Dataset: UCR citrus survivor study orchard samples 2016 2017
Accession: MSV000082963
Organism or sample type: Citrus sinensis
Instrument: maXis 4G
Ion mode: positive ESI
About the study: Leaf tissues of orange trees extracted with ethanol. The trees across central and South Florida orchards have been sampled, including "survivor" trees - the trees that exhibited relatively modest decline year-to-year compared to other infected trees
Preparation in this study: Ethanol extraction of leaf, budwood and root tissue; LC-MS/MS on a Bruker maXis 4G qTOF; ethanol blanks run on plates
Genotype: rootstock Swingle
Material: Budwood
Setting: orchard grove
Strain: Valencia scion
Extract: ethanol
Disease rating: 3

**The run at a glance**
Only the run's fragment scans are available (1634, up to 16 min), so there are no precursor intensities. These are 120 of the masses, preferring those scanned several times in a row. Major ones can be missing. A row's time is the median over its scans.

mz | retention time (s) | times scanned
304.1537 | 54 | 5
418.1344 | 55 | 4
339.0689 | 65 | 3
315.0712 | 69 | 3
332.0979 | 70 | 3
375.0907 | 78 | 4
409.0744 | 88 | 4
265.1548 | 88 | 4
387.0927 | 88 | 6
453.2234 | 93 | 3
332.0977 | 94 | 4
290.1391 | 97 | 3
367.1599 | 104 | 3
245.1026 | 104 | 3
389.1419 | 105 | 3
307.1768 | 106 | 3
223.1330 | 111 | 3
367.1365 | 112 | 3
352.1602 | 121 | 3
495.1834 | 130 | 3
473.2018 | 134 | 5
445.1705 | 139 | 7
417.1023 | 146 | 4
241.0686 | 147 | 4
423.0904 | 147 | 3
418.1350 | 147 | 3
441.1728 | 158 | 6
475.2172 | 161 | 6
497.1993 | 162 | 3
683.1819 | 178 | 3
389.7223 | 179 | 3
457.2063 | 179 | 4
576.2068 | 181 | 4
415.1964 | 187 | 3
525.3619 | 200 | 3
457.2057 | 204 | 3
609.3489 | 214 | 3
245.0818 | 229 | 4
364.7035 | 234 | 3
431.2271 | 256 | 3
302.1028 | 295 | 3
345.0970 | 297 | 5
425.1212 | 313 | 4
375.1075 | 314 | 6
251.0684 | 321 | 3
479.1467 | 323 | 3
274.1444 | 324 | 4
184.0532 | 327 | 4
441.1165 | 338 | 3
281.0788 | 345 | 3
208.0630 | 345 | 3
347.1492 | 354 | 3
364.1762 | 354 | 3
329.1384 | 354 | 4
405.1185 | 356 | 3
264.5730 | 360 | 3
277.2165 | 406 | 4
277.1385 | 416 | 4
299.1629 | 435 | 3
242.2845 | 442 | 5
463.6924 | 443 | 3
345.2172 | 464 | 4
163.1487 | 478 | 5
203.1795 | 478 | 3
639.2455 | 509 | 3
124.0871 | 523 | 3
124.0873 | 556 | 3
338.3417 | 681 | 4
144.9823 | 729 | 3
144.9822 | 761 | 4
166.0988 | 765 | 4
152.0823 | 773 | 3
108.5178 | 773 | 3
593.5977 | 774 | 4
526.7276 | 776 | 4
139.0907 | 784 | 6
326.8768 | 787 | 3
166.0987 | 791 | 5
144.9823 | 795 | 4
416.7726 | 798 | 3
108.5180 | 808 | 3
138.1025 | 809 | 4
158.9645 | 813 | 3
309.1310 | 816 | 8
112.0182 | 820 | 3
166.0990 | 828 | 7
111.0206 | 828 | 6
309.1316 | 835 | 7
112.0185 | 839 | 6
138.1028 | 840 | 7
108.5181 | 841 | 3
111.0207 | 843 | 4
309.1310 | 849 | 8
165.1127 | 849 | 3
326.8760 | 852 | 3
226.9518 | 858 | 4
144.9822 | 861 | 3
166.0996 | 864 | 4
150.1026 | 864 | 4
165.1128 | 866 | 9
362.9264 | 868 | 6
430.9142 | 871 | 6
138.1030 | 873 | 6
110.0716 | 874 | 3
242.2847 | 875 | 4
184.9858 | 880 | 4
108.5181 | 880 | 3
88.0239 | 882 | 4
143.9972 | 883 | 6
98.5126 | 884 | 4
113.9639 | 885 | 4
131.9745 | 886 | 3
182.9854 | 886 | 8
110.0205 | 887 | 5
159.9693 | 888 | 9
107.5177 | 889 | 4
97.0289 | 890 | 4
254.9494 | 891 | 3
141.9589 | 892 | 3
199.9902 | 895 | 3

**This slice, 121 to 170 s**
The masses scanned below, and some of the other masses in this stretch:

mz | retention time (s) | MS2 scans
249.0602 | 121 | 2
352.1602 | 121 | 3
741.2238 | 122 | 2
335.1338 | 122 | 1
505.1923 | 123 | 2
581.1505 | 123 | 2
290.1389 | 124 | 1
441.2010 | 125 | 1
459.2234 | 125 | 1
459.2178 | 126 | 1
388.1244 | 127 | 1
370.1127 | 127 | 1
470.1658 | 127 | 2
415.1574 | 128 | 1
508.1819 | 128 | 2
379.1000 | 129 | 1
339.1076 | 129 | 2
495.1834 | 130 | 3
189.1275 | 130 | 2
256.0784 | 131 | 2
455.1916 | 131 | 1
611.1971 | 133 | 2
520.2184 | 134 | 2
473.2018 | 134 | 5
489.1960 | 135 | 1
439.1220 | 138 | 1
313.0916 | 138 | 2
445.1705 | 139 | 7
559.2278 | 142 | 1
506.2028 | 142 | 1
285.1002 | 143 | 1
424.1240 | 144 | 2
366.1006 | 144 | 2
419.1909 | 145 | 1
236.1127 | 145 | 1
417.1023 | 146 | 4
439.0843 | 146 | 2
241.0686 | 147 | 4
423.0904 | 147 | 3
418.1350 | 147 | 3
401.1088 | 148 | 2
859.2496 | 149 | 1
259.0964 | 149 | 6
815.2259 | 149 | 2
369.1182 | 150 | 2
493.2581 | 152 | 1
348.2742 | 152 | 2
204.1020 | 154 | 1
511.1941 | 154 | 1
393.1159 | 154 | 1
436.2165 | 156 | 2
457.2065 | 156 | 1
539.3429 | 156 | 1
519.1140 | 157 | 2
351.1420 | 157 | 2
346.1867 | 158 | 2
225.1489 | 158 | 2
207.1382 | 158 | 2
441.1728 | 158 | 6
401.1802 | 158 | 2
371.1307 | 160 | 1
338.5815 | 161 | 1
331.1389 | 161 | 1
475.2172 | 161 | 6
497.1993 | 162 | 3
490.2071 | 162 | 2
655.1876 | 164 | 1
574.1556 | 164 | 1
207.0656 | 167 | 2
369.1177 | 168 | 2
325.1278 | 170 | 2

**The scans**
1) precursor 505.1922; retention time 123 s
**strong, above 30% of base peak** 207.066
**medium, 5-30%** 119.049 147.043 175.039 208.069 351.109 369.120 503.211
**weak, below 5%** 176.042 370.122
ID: [M+H]+ of C22H32O13; a weak lead is COc1cc(C=CC(=O)OCC2OC(OCC(O)C(C)(O)CO)C(O)C(O)C2O)cc(OC)c1O or something close to it. (p = 0.51). Likely class: Fatty Acyls.
Assigned peaks: 119.049 C8H7O+; 147.043 C9H7O2+; 175.039 C10H7O3+; 207.066 C11H11O4+; 369.120 C17H21O9+
Possible structures for C22H32O13 [M+H]+ (probability): COc1cc(C=CC(=O)OCC2OC(OCC(O)C(C)(O)CO)C(O)C(O)C2O)cc(OC)c1O, p=0.25; COc1cc(C=CC(=O)OCC2OC(OCC(C)(O)C(O)CO)C(O)C(O)C2O)cc(OC)c1O, p=0.10; other, p=0.65

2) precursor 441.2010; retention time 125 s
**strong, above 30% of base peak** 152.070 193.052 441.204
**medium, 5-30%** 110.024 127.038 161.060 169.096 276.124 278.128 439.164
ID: Ion C24H29N2O6+, likely [M+H]+ of C24H28N2O6; structure open. This scan alone may not settle the call. (p = 0.71).
Assigned peaks: 110.024 C5H4NO2+; 127.038 C6H7O3+; 152.070 C8H10NO2+; 161.060 C10H9O2+; 169.096 C8H13N2O2+; 276.124 C15H18NO4+; 441.204 C24H29N2O6+ precursor

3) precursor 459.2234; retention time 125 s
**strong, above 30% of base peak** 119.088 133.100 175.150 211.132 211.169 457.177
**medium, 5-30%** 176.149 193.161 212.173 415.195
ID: Ion formula probably C22H35O10+.

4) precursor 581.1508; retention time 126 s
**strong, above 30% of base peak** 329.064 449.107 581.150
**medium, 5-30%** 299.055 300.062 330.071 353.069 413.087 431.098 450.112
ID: [M+H]+, C26H28O15, O=c1cc(-c2ccc(O)c(O)c2)oc2c(C3OC(CO)C(O)C(O)C3OC3OCC(O)C(O)C3O)c(O)cc(O)c12, 2''-O-beta-D-Xylopyranosylorientin [level 2] Stereochemistry is not determined. Compound class: Phenylpropanoids and polyketides > Flavonoids.
Assigned peaks: 299.055 C16H11O6+; 329.064 C17H13O7+; 353.069 C12H17O12+; 413.087 C21H17O9+; 431.098 C21H19O10+; 449.107 C21H21O11+; 581.150 C26H29O15+ precursor

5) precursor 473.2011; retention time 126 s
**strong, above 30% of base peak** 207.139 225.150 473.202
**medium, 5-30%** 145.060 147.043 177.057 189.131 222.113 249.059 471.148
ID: Ion formula probably C22H33O11+. (p = 0.84).
Assigned peaks: 147.043 C9H7O2+; 207.139 C13H19O2+; 225.150 C13H21O3+; 249.059 C9H13O8+; 473.202 C22H33O11+ precursor

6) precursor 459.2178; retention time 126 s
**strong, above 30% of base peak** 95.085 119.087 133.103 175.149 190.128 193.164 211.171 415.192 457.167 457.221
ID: Ion formula probably C22H35O10+. This scan alone may not settle the call.

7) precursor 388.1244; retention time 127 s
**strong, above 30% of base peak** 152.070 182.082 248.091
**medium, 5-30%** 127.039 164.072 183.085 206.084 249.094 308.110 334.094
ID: Ion C16H22NO10+, likely [M+H]+ of C16H21NO10; structure open. (p = 0.77).
Assigned peaks: 127.039 C6H7O3+; 152.070 C8H10NO2+; 182.082 C9H12NO3+; 248.091 C13H14NO4+; 308.110 C15H18NO6+; 334.094 C16H16NO7+

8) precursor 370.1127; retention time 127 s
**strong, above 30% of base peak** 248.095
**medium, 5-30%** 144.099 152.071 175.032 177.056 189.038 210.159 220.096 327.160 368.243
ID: Comes out with scan 7, and together they fit one molecule, C16H21NO10, as [M+H]+ there and [M+H-H2O]+ here. The ion is then C16H20NO9+.

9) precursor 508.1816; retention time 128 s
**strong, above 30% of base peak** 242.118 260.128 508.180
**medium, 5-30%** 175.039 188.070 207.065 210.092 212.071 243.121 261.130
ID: Ion C24H30NO11+, likely [M+H]+ of C24H29NO11; structure open. (p = 0.89). Likely class: Quinolines and derivatives.
Assigned peaks: 175.039 C10H7O3+; 188.070 C11H10NO2+; 207.065 C11H11O4+; 210.092 C14H12NO+; 212.071 C13H10NO2+; 242.118 C15H16NO2+; 260.128 C15H18NO3+; 508.180 C24H30NO11+ precursor

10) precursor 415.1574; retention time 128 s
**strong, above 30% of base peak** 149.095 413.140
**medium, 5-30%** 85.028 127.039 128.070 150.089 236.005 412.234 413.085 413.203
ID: Small ions: 85.028 C4H5O2+. No formula scored well. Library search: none.

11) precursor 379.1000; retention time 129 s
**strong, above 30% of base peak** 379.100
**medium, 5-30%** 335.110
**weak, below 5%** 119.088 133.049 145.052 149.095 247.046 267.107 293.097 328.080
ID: Ion C16H20NaO9+, likely [M+Na]+ of C16H20O9; structure open. Another ion of the same compound would help confirm this. (p = 0.80).
Assigned peaks: 133.049 C5H9O4+; 149.095 C10H13O+; 247.046 C9H11O8+; 293.097 C13H18NaO6+; 335.110 C15H20NaO7+; 379.100 C16H20NaO9+ precursor

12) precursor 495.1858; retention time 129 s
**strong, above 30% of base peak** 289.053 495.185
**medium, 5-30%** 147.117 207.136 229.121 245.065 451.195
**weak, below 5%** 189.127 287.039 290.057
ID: Ion C22H32NaO11+, likely [M+Na]+ of C22H32O11; structure open. (p = 0.92).
Assigned peaks: 147.117 C11H15+; 189.127 C13H17O+; 451.195 C21H32NaO9+

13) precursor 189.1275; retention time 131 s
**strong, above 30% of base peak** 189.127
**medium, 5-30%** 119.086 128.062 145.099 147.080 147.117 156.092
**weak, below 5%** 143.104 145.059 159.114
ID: Composition C13H17O+; not identified further. (p = 0.95).
Assigned peaks: 119.086 C9H11+; 147.080 C10H11O+; 147.117 C11H15+; 189.127 C13H17O+ precursor
Possible structures for C13H16O [M+H]+ (probability): 2-methyl-3-prop-2-enyl-1,6,7,7a-tetrahydroinden-5-one, C=CCC1=C(C)CC2CCC(=O)C=C12, p=0.12; 6,10-dimethyl-4-methylidenespiro[4.5]deca-6,9-dien-8-one, C=C1CCCC12C(C)=CC(=O)C=C2C, p=0.08; 8-methyl-9-methylidenetricyclo[3.3.3.01,5]undec-7-en-2-one, C=C1CCC23CC=C(C)C12C(=O)CC3, p=0.06; other, p=0.74

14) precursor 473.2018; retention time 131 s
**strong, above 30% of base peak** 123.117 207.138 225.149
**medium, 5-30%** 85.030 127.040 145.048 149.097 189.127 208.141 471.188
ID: Elutes with scan 12, and the two masses fit one molecule, C22H32O11, as [M+Na]+ there and [M+H]+ here. That would make the ion C22H33O11+.
Assigned peaks: 85.030 C4H5O2+; 123.117 C9H15+; 127.040 C6H7O3+; 145.048 C6H9O4+; 149.097 C10H13O+; 189.127 C13H17O+; 207.138 C13H19O2+; 225.149 C13H21O3+

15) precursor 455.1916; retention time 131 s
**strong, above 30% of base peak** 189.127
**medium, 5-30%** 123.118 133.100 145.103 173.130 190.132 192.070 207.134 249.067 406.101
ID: Ion formula probably C22H31O10+. This scan alone may not settle the call.

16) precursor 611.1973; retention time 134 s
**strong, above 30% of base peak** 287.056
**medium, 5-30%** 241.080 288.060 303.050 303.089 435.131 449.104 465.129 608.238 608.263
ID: Composition C28H35O15+; not identified further. (p = 1.00).
Assigned peaks: 287.056 C15H11O6+; 303.050 C15H11O7+; 449.104 C21H21O11+

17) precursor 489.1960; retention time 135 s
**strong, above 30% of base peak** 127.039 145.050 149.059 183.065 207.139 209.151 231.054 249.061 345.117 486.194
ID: Ion formula probably C22H33O12+. (p = 0.81).
Assigned peaks: 127.039 C6H7O3+; 145.050 C6H9O4+; 149.059 C9H9O2+; 183.065 C9H11O4+; 207.139 C13H19O2+; 249.061 C9H13O8+; 345.117 C15H21O9+

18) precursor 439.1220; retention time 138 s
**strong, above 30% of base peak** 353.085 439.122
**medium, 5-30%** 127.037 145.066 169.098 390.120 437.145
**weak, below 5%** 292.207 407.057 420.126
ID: Ion C18H24NaO11+, likely [M+Na]+ of C18H24O11; structure open. (p = 0.90). Likely class: Tannins. This scan alone may not settle the call.
Assigned peaks: 127.037 C4H8NaO3+; 145.066 C10H9O+; 439.122 C18H24NaO11+ precursor
Possible structures for C18H24O11 [M+Na]+ (probability): COc1cc(C(=O)OCC2OC(OC(C)(C)C(=O)O)C(O)C(O)C2O)ccc1O (in silico), p=0.17; other, p=0.83

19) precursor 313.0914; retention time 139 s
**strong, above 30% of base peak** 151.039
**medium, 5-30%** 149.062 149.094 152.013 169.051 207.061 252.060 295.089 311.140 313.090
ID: Ion formula probably C14H17O8+. (p = 0.60).
Assigned peaks: 151.039 C8H7O3+; 313.090 C14H17O8+ precursor

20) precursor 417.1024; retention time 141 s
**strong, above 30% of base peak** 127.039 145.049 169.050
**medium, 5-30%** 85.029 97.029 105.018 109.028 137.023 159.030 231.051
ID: Ion C17H21O12+, likely [M+H]+ of C17H20O12; structure open. (p = 0.97).
Assigned peaks: 85.029 C4H5O2+; 97.029 C5H5O2+; 105.018 C3H5O4+; 109.028 C6H5O2+; 127.039 C6H7O3+; 137.023 C7H5O3+; 145.049 C6H9O4+; 159.030 C6H7O5+; 169.050 C8H9O4+; 231.051 C9H11O7+

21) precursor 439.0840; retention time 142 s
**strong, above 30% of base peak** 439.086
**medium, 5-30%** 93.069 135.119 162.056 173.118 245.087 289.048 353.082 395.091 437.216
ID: Comes out with scan 20, and the two masses fit one molecule, C17H20O12, as [M+H]+ there and [M+Na]+ here. The ion is then C17H20NaO12+.

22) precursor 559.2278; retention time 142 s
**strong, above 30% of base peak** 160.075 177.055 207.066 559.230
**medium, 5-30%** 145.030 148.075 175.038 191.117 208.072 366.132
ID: Ion formula probably C28H35N2O10+. (p = 0.54).
Assigned peaks: 148.075 C9H10NO+; 160.075 C10H10NO+; 175.038 C10H7O3+; 177.055 C10H9O3+; 191.117 C11H15N2O+; 207.066 C11H11O4+; 366.132 C21H20NO5+; 559.230 C28H35N2O10+ precursor

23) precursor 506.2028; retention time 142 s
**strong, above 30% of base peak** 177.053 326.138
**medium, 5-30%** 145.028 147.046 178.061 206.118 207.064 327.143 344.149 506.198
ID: Ion formula probably C25H32NO10+. This scan alone may not settle the call. (p = 0.80).
Assigned peaks: 145.028 C9H5O2+; 177.053 C10H9O3+; 206.118 C12H16NO2+; 207.064 C11H11O4+; 326.138 C19H20NO4+; 344.149 C19H22NO5+; 506.198 C25H32NO10+ precursor

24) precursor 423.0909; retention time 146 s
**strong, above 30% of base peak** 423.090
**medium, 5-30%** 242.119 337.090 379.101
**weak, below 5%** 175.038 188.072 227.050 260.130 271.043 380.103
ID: Ion C17H20NaO11+, likely [M+Na]+ of C17H20O11; structure open. (p = 0.96).
Assigned peaks: 175.038 C10H7O3+; 337.090 C14H18NaO8+; 379.101 C16H20NaO9+; 423.090 C17H20NaO11+ precursor

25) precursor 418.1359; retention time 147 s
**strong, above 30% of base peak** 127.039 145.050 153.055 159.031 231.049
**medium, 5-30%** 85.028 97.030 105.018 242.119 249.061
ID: Appears at about the same time as scan 24, and the two masses fit one molecule, C17H20O11, as [M+Na]+ there and [M+NH4]+ here. The ion is then C17H24NO11+.
Assigned peaks: 85.028 C4H5O2+; 105.018 C3H5O4+; 127.039 C6H7O3+; 145.050 C6H9O4+; 153.055 C8H9O3+; 231.049 C9H11O7+; 242.119 C15H16NO2+; 249.061 C9H13O8+

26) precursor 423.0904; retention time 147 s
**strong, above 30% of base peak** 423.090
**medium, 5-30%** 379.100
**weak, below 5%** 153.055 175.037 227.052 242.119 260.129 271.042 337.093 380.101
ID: Ion C17H20NaO11+, likely [M+Na]+ of C17H20O11; structure open. (p = 0.97).
Assigned peaks: 153.055 C8H9O3+; 227.052 C8H12NaO6+; 271.042 C9H12NaO8+; 337.093 C16H17O8+; 379.100 C16H20NaO9+; 423.090 C17H20NaO11+ precursor

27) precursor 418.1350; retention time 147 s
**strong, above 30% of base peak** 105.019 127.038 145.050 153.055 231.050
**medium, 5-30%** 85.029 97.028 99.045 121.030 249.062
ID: Elutes with scan 24, and the two masses fit one molecule, C17H20O11, as [M+Na]+ there and [M+NH4]+ here. The ion is then C17H24NO11+.
Assigned peaks: 85.029 C4H5O2+; 97.028 C5H5O2+; 99.045 C5H7O2+; 105.019 C3H5O4+; 127.038 C6H7O3+; 145.050 C6H9O4+; 153.055 C8H9O3+; 231.050 C9H11O7+

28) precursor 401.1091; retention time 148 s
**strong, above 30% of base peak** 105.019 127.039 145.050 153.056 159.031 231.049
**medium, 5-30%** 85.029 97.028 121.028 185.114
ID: Elutes with scan 24, and together they fit one molecule, C17H20O11, as [M+Na]+ there and [M+H]+ here. The ion is then C17H21O11+.
Assigned peaks: 85.029 C4H5O2+; 97.028 C5H5O2+; 105.019 C3H5O4+; 121.028 C7H5O2+; 127.039 C6H7O3+; 145.050 C6H9O4+; 153.056 C8H9O3+; 231.049 C9H11O7+
Possible structures for C17H20O11 [M+H]+ (probability): COC(=O)c1ccccc1OC1OC(COC(=O)CC(=O)O)C(O)C(O)C1O (in silico), p=0.18; other, p=0.82

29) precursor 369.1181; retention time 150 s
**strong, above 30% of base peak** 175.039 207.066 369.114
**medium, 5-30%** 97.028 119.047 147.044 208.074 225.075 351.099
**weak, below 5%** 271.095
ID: Composition C17H21O9+; not identified further. (p = 1.00).
Assigned peaks: 97.028 C5H5O2+; 147.044 C9H7O2+; 175.039 C10H7O3+; 207.066 C11H11O4+; 225.075 C11H13O5+; 271.095 C16H15O4+; 369.114 C17H21O9+ precursor

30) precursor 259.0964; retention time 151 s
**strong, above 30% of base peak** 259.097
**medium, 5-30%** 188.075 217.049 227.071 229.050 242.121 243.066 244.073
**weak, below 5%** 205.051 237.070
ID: Composition C15H15O4+; not identified further. (p = 0.98).
Assigned peaks: 217.049 C12H9O4+; 227.071 C14H11O3+; 229.050 C13H9O4+; 243.066 C14H11O4+; 259.097 C15H15O4+ precursor
Possible structures for C15H14O4 [M+H]+ (probability): 5-Methoxyseselin, COc1cc2c(c3oc(=O)ccc13)C=CC(C)(C)O2, p=0.19; 4-methoxy-8,8-dimethylpyrano[2,3-f]chromen-2-one, COc1cc(=O)oc2c3c(ccc12)OC(C)(C)C=C3, p=0.07; Xanthoxyletin, COc1c2c(cc3oc(=O)ccc13)OC(C)(C)C=C2, p=0.06; other, p=0.68

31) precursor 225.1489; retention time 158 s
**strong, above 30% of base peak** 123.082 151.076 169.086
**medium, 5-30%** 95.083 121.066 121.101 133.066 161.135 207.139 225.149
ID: Composition C13H21O3+; not identified further. (p = 0.99).
Assigned peaks: 121.066 C8H9O+; 121.101 C9H13+; 151.076 C9H11O2+; 169.086 C9H13O3+; 207.139 C13H19O2+; 225.149 C13H21O3+ precursor

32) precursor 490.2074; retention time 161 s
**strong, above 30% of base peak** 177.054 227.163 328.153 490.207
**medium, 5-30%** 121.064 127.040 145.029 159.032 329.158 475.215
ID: Ion C25H32NO9+, likely [M+H]+ of C25H31NO9; structure open. (p = 0.94).
Assigned peaks: 121.064 C8H9O+; 127.040 C6H7O3+; 145.029 C9H5O2+; 177.054 C10H9O3+; 227.163 C13H23O3+; 328.153 C19H22NO4+; 490.207 C25H32NO9+ precursor

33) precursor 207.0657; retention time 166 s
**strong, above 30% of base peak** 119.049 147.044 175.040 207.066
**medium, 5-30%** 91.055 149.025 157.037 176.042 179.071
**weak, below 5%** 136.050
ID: Composition C11H11O4+; not identified further. (p = 1.00). Likely class: Cinnamic acids and derivatives.
Assigned peaks: 91.055 C7H7+; 119.049 C8H7O+; 147.044 C9H7O2+; 175.040 C10H7O3+; 179.071 C10H11O3+; 207.066 C11H11O4+ precursor

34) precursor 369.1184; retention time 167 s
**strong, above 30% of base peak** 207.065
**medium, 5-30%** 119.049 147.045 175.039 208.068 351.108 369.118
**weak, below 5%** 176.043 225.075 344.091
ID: Composition C17H21O9+; not identified further. (p = 1.00). Likely class: Cinnamic acids and derivatives.
Assigned peaks: 119.049 C8H7O+; 147.045 C9H7O2+; 175.039 C10H7O3+; 207.065 C11H11O4+; 351.108 C17H19O8+; 369.118 C17H21O9+ precursor

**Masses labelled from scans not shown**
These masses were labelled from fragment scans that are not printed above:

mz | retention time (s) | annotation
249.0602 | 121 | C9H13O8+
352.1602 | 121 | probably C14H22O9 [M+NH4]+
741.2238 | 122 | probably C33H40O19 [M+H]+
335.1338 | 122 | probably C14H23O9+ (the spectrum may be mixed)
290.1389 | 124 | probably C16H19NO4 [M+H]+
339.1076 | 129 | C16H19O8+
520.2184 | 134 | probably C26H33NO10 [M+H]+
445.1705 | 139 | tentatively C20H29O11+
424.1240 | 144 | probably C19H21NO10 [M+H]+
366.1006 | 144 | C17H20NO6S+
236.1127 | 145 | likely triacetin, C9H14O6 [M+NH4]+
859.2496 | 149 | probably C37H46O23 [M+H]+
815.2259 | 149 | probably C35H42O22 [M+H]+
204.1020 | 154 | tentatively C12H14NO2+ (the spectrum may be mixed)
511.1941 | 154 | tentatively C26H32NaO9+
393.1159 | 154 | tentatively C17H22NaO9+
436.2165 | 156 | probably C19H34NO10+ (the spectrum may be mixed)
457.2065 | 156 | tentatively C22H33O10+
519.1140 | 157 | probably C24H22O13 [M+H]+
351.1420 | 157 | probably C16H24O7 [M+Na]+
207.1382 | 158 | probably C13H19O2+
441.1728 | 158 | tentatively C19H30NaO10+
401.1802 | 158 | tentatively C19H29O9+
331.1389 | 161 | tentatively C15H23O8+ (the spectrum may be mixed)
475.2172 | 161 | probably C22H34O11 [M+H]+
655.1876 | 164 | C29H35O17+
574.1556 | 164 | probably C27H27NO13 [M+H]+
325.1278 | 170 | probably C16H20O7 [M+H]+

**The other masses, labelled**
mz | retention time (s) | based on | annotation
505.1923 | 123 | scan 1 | tentatively COc1cc(C=CC(=O)OCC2OC(OCC(O)C(C)(O)CO)C(O)C(O)C2O)cc(OC)c1O or an isomer, C22H32O13 [M+H]+
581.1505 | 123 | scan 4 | putatively 2''-O-beta-D-Xylopyranosylorientin or an isomer, C26H28O15 [M+H]+
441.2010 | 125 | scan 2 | probably C24H28N2O6 [M+H]+
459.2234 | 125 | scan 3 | tentatively C22H35O10+
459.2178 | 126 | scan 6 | tentatively C22H35O10+
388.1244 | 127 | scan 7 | probably C16H21NO10 [M+H]+
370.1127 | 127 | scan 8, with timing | probably [M+H-H2O]+ of the molecule that gives 388.1244 (C16H21NO10)
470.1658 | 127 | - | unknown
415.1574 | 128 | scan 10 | unknown
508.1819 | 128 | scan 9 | probably C24H29NO11 [M+H]+
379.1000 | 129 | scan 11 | probably C16H20O9 [M+Na]+
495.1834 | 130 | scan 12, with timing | probably [M+Na]+ of the molecule that gives 473.2018 (C22H32O11)
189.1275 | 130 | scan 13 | C13H17O+
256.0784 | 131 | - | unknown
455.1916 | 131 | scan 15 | tentatively C22H31O10+
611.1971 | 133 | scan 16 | C28H35O15+
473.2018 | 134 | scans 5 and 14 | probably C22H32O11 [M+H]+
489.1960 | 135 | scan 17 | tentatively C22H33O12+
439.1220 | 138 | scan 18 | probably C18H24O11 [M+Na]+
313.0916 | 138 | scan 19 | tentatively C14H17O8+
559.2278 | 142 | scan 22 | tentatively C28H35N2O10+
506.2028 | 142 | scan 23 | tentatively C25H32NO10+
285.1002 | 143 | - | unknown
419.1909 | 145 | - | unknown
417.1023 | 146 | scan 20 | probably C17H20O12 [M+H]+
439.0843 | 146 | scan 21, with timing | probably [M+Na]+ of the molecule that gives 417.1023 (C17H20O12)
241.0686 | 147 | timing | probably [M+Na]+ of the molecule that gives 236.1127 (likely triacetin)
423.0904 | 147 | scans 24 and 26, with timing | probably [M+Na]+ of the molecule that gives 401.1088 (C17H20O11)
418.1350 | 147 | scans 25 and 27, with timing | probably [M+NH4]+ of the molecule that gives 401.1088 (C17H20O11)
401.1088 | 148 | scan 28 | probably C17H20O11 [M+H]+
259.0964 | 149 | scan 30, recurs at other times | C15H15O4+ (perhaps background, or a peak's tail)
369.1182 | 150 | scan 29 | C17H21O9+
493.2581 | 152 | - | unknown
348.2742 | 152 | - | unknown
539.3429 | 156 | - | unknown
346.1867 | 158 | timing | probably [M+NH4]+ of the molecule that gives 351.1420 (C16H24O7)
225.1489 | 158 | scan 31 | C13H21O3+
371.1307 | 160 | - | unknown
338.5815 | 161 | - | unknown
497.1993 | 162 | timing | probably [M+Na]+ of the molecule that gives 475.2172 (C22H34O11)
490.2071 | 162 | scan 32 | probably C25H31NO9 [M+H]+
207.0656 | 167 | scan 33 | C11H11O4+
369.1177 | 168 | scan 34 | C17H21O9+

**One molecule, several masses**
- At 127 s, 2 masses probably come from one molecule, C16H21NO10: 388.1244 [M+H]+ and 370.1127 [M+H-H2O]+.
- At 134 s, 2 masses probably come from one molecule, C22H32O11: 473.2018 [M+H]+ and 495.1834 [M+Na]+.
- At 145 s, 2 masses probably come from one molecule, likely triacetin (C9H14O6): 236.1127 [M+NH4]+ and 241.0686 [M+Na]+.
- At 146 s, 2 masses probably come from one molecule, C17H20O12: 417.1023 [M+H]+ and 439.0843 [M+Na]+.
- At 148 s, 3 masses probably come from one molecule, C17H20O11: 401.1088 [M+H]+, 423.0904 [M+Na]+ and 418.1350 [M+NH4]+.
- At 157 s, 2 masses probably come from one molecule, C16H24O7: 351.1420 [M+Na]+ and 346.1867 [M+NH4]+.
- At 161 s, 2 masses probably come from one molecule, C22H34O11: 475.2172 [M+H]+ and 497.1993 [M+Na]+.